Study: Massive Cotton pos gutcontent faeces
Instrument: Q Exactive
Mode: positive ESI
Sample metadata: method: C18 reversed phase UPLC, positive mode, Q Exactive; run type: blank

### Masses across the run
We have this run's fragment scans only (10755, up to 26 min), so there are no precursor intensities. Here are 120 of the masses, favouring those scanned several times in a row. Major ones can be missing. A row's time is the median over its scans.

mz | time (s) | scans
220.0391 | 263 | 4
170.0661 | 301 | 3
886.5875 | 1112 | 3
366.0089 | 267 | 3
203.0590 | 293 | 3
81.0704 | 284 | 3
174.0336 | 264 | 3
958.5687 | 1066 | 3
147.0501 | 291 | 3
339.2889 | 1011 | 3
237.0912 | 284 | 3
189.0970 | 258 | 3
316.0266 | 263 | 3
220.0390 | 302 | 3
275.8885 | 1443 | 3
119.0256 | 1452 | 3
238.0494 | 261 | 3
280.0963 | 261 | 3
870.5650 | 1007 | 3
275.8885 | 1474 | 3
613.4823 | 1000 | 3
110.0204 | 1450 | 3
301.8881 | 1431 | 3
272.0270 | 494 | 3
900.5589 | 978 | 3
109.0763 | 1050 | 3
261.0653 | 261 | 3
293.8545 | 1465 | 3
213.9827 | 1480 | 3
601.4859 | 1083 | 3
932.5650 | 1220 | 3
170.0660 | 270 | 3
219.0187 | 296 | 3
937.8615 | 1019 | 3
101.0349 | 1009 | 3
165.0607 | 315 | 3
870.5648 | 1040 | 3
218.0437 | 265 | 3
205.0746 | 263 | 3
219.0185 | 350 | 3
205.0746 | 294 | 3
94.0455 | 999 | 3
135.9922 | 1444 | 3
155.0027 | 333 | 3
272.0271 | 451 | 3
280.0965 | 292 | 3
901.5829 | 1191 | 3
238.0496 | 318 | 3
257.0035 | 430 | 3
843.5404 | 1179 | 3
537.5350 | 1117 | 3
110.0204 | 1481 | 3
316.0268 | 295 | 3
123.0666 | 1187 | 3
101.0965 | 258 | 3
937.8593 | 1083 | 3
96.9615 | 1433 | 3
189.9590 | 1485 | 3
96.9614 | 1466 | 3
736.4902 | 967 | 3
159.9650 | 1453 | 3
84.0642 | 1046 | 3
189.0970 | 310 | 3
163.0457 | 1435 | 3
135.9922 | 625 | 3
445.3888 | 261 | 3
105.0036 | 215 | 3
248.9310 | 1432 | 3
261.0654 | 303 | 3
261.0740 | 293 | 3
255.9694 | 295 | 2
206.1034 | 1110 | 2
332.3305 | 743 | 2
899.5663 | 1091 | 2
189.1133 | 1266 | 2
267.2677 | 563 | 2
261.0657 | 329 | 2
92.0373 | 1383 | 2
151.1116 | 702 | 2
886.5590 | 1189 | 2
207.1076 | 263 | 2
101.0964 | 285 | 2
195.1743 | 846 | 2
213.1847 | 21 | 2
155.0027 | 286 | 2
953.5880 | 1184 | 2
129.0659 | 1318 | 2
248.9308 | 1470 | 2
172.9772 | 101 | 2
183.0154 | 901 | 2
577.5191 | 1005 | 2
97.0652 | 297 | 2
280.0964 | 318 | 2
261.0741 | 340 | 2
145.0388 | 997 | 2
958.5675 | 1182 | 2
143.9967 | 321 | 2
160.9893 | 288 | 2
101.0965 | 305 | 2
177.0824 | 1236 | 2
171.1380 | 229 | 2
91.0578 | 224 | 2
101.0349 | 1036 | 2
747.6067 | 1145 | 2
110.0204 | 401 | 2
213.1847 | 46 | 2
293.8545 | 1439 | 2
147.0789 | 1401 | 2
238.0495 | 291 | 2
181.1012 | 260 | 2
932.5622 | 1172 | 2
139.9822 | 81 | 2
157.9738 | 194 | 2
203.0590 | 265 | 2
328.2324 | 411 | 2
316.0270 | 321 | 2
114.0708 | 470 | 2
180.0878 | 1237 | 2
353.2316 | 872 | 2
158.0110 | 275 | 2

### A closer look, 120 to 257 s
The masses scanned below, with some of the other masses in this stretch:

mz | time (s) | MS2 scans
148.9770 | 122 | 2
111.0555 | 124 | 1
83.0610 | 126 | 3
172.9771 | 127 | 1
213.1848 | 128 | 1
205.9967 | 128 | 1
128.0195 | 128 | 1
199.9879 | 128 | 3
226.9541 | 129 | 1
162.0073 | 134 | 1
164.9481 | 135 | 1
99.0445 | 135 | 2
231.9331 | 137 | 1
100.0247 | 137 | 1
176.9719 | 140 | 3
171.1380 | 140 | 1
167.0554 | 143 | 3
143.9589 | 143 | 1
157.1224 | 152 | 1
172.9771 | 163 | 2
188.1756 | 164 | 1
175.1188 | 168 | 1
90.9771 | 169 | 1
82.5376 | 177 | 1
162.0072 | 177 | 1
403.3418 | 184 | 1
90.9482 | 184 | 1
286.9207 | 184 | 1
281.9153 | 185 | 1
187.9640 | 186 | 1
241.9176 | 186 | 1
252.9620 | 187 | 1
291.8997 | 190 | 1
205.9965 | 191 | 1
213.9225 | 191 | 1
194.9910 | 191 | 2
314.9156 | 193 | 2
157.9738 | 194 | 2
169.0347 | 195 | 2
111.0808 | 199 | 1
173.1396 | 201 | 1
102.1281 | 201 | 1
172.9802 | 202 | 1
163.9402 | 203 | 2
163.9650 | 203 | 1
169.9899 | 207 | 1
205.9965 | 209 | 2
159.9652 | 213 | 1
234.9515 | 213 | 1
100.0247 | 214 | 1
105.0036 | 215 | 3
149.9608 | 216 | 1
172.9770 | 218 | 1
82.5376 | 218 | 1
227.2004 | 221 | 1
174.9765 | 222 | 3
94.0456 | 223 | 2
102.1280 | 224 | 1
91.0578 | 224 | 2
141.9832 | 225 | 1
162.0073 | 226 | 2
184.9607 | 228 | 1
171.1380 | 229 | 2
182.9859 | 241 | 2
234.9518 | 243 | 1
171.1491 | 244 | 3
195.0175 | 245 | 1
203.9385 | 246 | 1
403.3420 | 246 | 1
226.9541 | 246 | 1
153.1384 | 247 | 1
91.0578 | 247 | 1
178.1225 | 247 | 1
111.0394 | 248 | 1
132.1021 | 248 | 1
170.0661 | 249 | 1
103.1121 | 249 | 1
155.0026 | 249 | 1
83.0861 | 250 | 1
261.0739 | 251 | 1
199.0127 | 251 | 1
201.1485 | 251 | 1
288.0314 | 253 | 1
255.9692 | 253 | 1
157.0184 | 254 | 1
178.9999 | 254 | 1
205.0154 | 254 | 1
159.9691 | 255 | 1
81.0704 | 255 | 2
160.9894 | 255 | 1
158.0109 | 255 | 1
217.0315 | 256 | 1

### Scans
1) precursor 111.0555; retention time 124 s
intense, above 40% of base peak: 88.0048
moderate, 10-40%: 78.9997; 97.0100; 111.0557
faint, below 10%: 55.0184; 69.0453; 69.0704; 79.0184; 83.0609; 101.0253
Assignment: Best ion formula, uncertain: C5H7N2O+. May be an in-source fragment. Some main peaks are unassigned, so the spectrum may be mixed.

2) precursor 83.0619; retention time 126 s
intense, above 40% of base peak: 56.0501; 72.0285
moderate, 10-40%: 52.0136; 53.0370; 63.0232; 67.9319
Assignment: Losses from the precursor: HCN to 56.0501. Low-mass fragments fit 56.0501 C3H6N+.

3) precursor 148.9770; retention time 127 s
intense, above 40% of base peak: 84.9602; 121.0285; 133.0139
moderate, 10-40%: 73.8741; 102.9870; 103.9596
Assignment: Reads as inorganic or metal-containing ion.

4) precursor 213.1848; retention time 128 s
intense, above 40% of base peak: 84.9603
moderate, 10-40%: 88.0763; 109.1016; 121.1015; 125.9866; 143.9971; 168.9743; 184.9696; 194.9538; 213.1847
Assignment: Likely formula C13H24O2 ([M+H]+, ion C13H25O2+). Some main peaks are unassigned, so the spectrum may be mixed.

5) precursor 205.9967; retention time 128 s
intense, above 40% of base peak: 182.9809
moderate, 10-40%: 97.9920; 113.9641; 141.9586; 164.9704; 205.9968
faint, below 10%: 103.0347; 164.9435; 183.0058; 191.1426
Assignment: Reads as inorganic or metal-containing ion.

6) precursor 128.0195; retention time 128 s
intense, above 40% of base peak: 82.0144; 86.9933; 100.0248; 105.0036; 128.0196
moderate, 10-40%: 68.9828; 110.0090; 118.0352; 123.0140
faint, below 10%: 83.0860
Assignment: Probably not a sample metabolite as such: magnesium adduct ion, MgC3H6NO3+.

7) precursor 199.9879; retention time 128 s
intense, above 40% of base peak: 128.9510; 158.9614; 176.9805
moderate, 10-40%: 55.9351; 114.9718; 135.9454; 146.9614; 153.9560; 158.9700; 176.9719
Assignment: Reads as inorganic or metal-containing ion.

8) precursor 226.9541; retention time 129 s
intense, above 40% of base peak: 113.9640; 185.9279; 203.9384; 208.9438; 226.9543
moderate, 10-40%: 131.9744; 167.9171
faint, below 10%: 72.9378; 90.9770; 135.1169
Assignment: Reads as salt cluster ion.

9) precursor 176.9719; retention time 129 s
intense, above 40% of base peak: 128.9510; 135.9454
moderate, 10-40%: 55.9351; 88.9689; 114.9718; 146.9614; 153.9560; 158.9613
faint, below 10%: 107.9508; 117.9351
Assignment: Reads as inorganic or metal-containing ion.

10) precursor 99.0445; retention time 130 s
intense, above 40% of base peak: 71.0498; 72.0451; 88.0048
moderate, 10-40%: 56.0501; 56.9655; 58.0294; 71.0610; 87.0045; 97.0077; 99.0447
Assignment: Best ion formula, uncertain: C5H7O2+. This spectrum alone may not be enough to confirm it.

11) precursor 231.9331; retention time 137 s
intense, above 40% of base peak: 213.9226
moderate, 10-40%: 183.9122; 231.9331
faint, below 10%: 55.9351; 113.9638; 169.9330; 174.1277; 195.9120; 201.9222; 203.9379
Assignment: Reads as inorganic or metal-containing ion.

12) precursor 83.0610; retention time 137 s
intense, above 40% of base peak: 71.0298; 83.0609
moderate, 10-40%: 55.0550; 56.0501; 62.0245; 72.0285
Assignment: Losses from the precursor: HCN to 56.0501. Low-mass fragments fit 56.0501 C3H6N+, 55.0550 C4H7+.

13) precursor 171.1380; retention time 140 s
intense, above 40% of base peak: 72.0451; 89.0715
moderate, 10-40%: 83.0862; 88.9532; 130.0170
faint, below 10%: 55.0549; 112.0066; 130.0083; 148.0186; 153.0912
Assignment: Likely formula C10H18O2 ([M+H]+, ion C10H19O2+).

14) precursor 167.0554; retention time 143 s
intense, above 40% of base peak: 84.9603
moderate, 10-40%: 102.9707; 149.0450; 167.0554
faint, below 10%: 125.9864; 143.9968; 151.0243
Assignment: Losses from the precursor: H2O to 149.0450. Low-mass fragments fit 149.0450 C5H9O5+.

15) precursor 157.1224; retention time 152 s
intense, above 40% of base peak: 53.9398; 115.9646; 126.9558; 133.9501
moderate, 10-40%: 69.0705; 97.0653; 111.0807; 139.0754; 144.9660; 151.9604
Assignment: Likely formula C9H16O2 ([M+H]+, ion C9H17O2+). Some main peaks are unassigned, so the spectrum may be mixed.

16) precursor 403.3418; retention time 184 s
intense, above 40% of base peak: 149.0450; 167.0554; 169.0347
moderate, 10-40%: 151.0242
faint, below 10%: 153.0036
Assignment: Reads as siloxane background ion.

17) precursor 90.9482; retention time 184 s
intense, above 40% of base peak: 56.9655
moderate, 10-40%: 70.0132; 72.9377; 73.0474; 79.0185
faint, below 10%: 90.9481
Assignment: Losses from the precursor: H2O to 72.9377.

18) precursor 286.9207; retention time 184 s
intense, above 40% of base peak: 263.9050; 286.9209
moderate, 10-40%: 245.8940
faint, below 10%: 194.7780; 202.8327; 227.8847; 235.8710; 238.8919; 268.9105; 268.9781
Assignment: Reads as inorganic or metal-containing ion.

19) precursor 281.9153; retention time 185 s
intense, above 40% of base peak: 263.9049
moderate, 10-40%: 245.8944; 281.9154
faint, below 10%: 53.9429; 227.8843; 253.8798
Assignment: Best ion formula, uncertain: C4H7KNO5P2S+. This scan alone may not settle the call.
Annotated peaks:
  245.8944 = C4H3KNO3P2S+ (2 H2O lost)
  263.9049 = C4H5KNO4P2S+ (H2O lost)
  281.9154 = precursor

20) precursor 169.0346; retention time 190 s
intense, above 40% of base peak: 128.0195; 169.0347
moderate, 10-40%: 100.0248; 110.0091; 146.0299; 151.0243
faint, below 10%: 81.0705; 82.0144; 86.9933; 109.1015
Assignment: Losses from the precursor: H2O to 151.0243.

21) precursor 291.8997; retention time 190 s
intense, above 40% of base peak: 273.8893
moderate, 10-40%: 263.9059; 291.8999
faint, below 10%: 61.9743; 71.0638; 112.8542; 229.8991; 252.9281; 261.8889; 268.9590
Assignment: Best ion formula, uncertain: C5H5KNO5P2S+.
Annotated peaks:
  261.8889 = C4H3KNO4P2S+ (CH2O lost)
  263.9059 = C4H5KNO4P2S+ (CO lost)
  273.8893 = C5H3KNO4P2S+ (H2O lost)
  291.8999 = precursor

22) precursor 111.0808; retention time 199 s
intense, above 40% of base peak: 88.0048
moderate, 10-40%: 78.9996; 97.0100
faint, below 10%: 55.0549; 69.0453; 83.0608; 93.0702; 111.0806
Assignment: Best ion formula, uncertain: C7H11O+. This spectrum alone may not be enough to confirm it. Some main peaks are unassigned, so the spectrum may be mixed.

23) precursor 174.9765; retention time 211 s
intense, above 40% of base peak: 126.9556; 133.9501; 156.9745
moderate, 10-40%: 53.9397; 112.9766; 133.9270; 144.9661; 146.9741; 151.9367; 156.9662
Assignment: Reads as inorganic or metal-containing ion.

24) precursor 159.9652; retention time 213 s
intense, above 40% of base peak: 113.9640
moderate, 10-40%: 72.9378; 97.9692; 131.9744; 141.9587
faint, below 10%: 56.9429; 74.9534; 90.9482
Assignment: Reads as inorganic or metal-containing ion.

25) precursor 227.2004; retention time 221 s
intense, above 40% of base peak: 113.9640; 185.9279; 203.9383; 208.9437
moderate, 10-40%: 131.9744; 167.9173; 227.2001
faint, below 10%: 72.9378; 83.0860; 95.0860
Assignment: Best ion formula, uncertain: C14H27O2+. This spectrum alone may not be enough to confirm it. Some main peaks are unassigned, so the spectrum may be mixed.

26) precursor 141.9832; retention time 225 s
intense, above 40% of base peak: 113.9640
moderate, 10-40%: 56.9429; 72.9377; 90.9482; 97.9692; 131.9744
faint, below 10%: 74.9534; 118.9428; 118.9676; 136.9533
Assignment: Reads as inorganic or metal-containing ion.

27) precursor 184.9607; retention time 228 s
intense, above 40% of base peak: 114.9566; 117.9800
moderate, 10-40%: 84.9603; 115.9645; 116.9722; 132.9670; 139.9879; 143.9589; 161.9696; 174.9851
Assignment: Reads as inorganic or metal-containing ion.

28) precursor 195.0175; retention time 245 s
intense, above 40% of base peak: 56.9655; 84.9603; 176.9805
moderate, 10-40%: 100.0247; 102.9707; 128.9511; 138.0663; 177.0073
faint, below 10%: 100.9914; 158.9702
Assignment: Reads as inorganic or metal-containing ion.

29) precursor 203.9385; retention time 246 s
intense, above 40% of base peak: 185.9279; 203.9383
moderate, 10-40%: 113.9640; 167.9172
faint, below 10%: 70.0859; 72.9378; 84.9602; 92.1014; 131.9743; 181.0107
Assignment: Reads as inorganic or metal-containing ion.

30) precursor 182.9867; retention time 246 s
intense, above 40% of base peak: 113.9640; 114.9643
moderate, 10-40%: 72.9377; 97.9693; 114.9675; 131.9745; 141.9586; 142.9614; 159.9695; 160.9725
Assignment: Reads as inorganic or metal-containing ion.

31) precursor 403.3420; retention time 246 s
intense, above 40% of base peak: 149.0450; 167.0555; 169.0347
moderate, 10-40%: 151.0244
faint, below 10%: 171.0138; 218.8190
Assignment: Reads as siloxane background ion.

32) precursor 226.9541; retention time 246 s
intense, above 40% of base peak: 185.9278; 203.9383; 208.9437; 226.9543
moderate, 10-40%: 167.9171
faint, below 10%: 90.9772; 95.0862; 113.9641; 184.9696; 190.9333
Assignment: Reads as salt cluster ion.

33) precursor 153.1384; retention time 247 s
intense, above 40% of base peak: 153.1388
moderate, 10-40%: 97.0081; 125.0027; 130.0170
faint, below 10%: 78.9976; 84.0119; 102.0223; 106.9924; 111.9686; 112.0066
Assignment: Ion formula C9H17N2+; adduct and structure open. This ion alone may not settle the call.

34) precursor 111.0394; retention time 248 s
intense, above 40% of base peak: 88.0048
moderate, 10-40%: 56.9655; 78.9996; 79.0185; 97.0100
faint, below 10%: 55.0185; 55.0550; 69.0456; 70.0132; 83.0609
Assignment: Not annotated.

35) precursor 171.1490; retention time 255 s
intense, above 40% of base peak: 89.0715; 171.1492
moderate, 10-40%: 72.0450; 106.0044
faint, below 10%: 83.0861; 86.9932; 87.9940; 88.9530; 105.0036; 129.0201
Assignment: Likely formula C9H18N2O ([M+H]+, ion C9H19N2O+).
Possible structures for C9H18N2O [M+H]+ (probability):
  3-Cyclohexyl-1,1-dimethylurea, CN(C)C(=O)NC1CCCCC1, p=18%
  none of these, p=82%
Annotated peaks:
  72.0450 = C3H6NO+ (C6H13N lost)
  83.0861 = C6H11+ (C3H8N2O lost)
  89.0715 = C3H9N2O+ (C6H10 lost)
  171.1492 = precursor

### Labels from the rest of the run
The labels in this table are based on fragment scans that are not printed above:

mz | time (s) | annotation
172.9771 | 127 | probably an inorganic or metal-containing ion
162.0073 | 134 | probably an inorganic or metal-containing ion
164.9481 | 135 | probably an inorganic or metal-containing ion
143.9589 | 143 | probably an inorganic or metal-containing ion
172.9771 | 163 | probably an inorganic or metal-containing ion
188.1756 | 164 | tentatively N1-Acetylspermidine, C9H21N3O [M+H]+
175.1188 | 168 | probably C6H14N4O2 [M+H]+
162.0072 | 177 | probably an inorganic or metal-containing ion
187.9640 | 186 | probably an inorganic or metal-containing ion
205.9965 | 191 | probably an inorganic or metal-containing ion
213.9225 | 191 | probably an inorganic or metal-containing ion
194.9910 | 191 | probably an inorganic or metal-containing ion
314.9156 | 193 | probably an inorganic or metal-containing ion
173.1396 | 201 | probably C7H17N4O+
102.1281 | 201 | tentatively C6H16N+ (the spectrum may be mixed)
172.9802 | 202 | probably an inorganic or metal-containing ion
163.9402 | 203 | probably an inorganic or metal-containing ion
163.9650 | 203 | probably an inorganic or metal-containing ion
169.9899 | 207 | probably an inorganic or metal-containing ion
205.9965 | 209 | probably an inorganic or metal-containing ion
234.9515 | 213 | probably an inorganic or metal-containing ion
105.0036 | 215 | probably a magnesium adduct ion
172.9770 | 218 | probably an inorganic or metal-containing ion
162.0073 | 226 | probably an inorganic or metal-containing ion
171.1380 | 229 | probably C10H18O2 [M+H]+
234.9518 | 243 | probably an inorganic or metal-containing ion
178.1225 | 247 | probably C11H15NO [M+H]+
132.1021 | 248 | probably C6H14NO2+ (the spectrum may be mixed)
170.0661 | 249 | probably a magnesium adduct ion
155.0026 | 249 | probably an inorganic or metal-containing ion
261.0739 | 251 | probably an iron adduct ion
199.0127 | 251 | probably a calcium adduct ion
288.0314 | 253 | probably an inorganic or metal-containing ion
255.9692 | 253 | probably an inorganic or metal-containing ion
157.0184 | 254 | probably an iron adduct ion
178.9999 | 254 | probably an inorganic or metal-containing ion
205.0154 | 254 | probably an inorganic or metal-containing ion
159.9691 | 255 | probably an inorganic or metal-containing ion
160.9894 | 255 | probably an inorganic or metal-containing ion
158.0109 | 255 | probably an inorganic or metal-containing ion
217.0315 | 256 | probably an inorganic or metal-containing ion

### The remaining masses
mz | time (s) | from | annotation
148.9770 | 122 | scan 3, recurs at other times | probably an inorganic or metal-containing ion (perhaps background, or a peak's tail)
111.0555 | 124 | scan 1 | tentatively C5H7N2O+ (the spectrum may be mixed)
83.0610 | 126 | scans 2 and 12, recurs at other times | unlabelled (perhaps background, or a peak's tail)
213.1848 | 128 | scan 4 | probably C13H24O2 [M+H]+ (the spectrum may be mixed)
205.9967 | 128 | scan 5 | probably an inorganic or metal-containing ion
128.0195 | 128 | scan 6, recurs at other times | probably a magnesium adduct ion (perhaps background, or a peak's tail)
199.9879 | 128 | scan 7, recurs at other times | probably an inorganic or metal-containing ion (perhaps background, or a peak's tail)
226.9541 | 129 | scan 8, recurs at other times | probably a salt cluster ion (perhaps background, or a peak's tail)
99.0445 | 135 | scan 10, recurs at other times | tentatively C5H7O2+ (perhaps background, or a peak's tail)
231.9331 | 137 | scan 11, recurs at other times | probably an inorganic or metal-containing ion (perhaps background, or a peak's tail)
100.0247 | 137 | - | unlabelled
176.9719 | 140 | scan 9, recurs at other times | probably an inorganic or metal-containing ion (perhaps background, or a peak's tail)
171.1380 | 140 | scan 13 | probably C10H18O2 [M+H]+
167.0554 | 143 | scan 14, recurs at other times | unlabelled (perhaps background, or a peak's tail)
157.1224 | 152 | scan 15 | probably C9H16O2 [M+H]+ (the spectrum may be mixed)
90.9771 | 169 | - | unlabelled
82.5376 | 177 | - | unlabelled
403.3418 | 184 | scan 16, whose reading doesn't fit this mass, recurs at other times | unlabelled (perhaps background, or a peak's tail)
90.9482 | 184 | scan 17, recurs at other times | unlabelled (perhaps background, or a peak's tail)
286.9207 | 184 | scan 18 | probably an inorganic or metal-containing ion
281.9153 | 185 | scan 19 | tentatively C4H7KNO5P2S+
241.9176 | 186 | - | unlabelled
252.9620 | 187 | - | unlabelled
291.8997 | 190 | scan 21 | tentatively C5H5KNO5P2S+
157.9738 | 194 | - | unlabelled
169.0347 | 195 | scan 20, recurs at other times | unlabelled (perhaps background, or a peak's tail)
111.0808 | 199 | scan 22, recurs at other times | tentatively C7H11O+ (the spectrum may be mixed) (perhaps background, or a peak's tail)
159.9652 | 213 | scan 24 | probably an inorganic or metal-containing ion
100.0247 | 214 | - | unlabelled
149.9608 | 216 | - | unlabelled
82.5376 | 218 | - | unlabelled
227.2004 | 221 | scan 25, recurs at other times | tentatively C14H27O2+ (the spectrum may be mixed) (perhaps background, or a peak's tail)
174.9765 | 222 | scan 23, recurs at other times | probably an inorganic or metal-containing ion (perhaps background, or a peak's tail)
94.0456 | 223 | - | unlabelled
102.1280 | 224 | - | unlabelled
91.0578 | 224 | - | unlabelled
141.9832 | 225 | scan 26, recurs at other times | probably an inorganic or metal-containing ion (perhaps background, or a peak's tail)
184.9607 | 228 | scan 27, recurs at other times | probably an inorganic or metal-containing ion (perhaps background, or a peak's tail)
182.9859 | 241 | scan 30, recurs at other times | probably an inorganic or metal-containing ion (perhaps background, or a peak's tail)
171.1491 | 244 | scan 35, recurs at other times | probably C9H18N2O [M+H]+ (perhaps background, or a peak's tail)
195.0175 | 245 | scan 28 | probably an inorganic or metal-containing ion
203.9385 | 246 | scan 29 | probably an inorganic or metal-containing ion
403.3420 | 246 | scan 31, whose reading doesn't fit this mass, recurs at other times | unlabelled (perhaps background, or a peak's tail)
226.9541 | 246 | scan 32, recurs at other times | probably a salt cluster ion (perhaps background, or a peak's tail)
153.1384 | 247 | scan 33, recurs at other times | probably C9H17N2+ (perhaps background, or a peak's tail)
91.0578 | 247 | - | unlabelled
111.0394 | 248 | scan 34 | unlabelled
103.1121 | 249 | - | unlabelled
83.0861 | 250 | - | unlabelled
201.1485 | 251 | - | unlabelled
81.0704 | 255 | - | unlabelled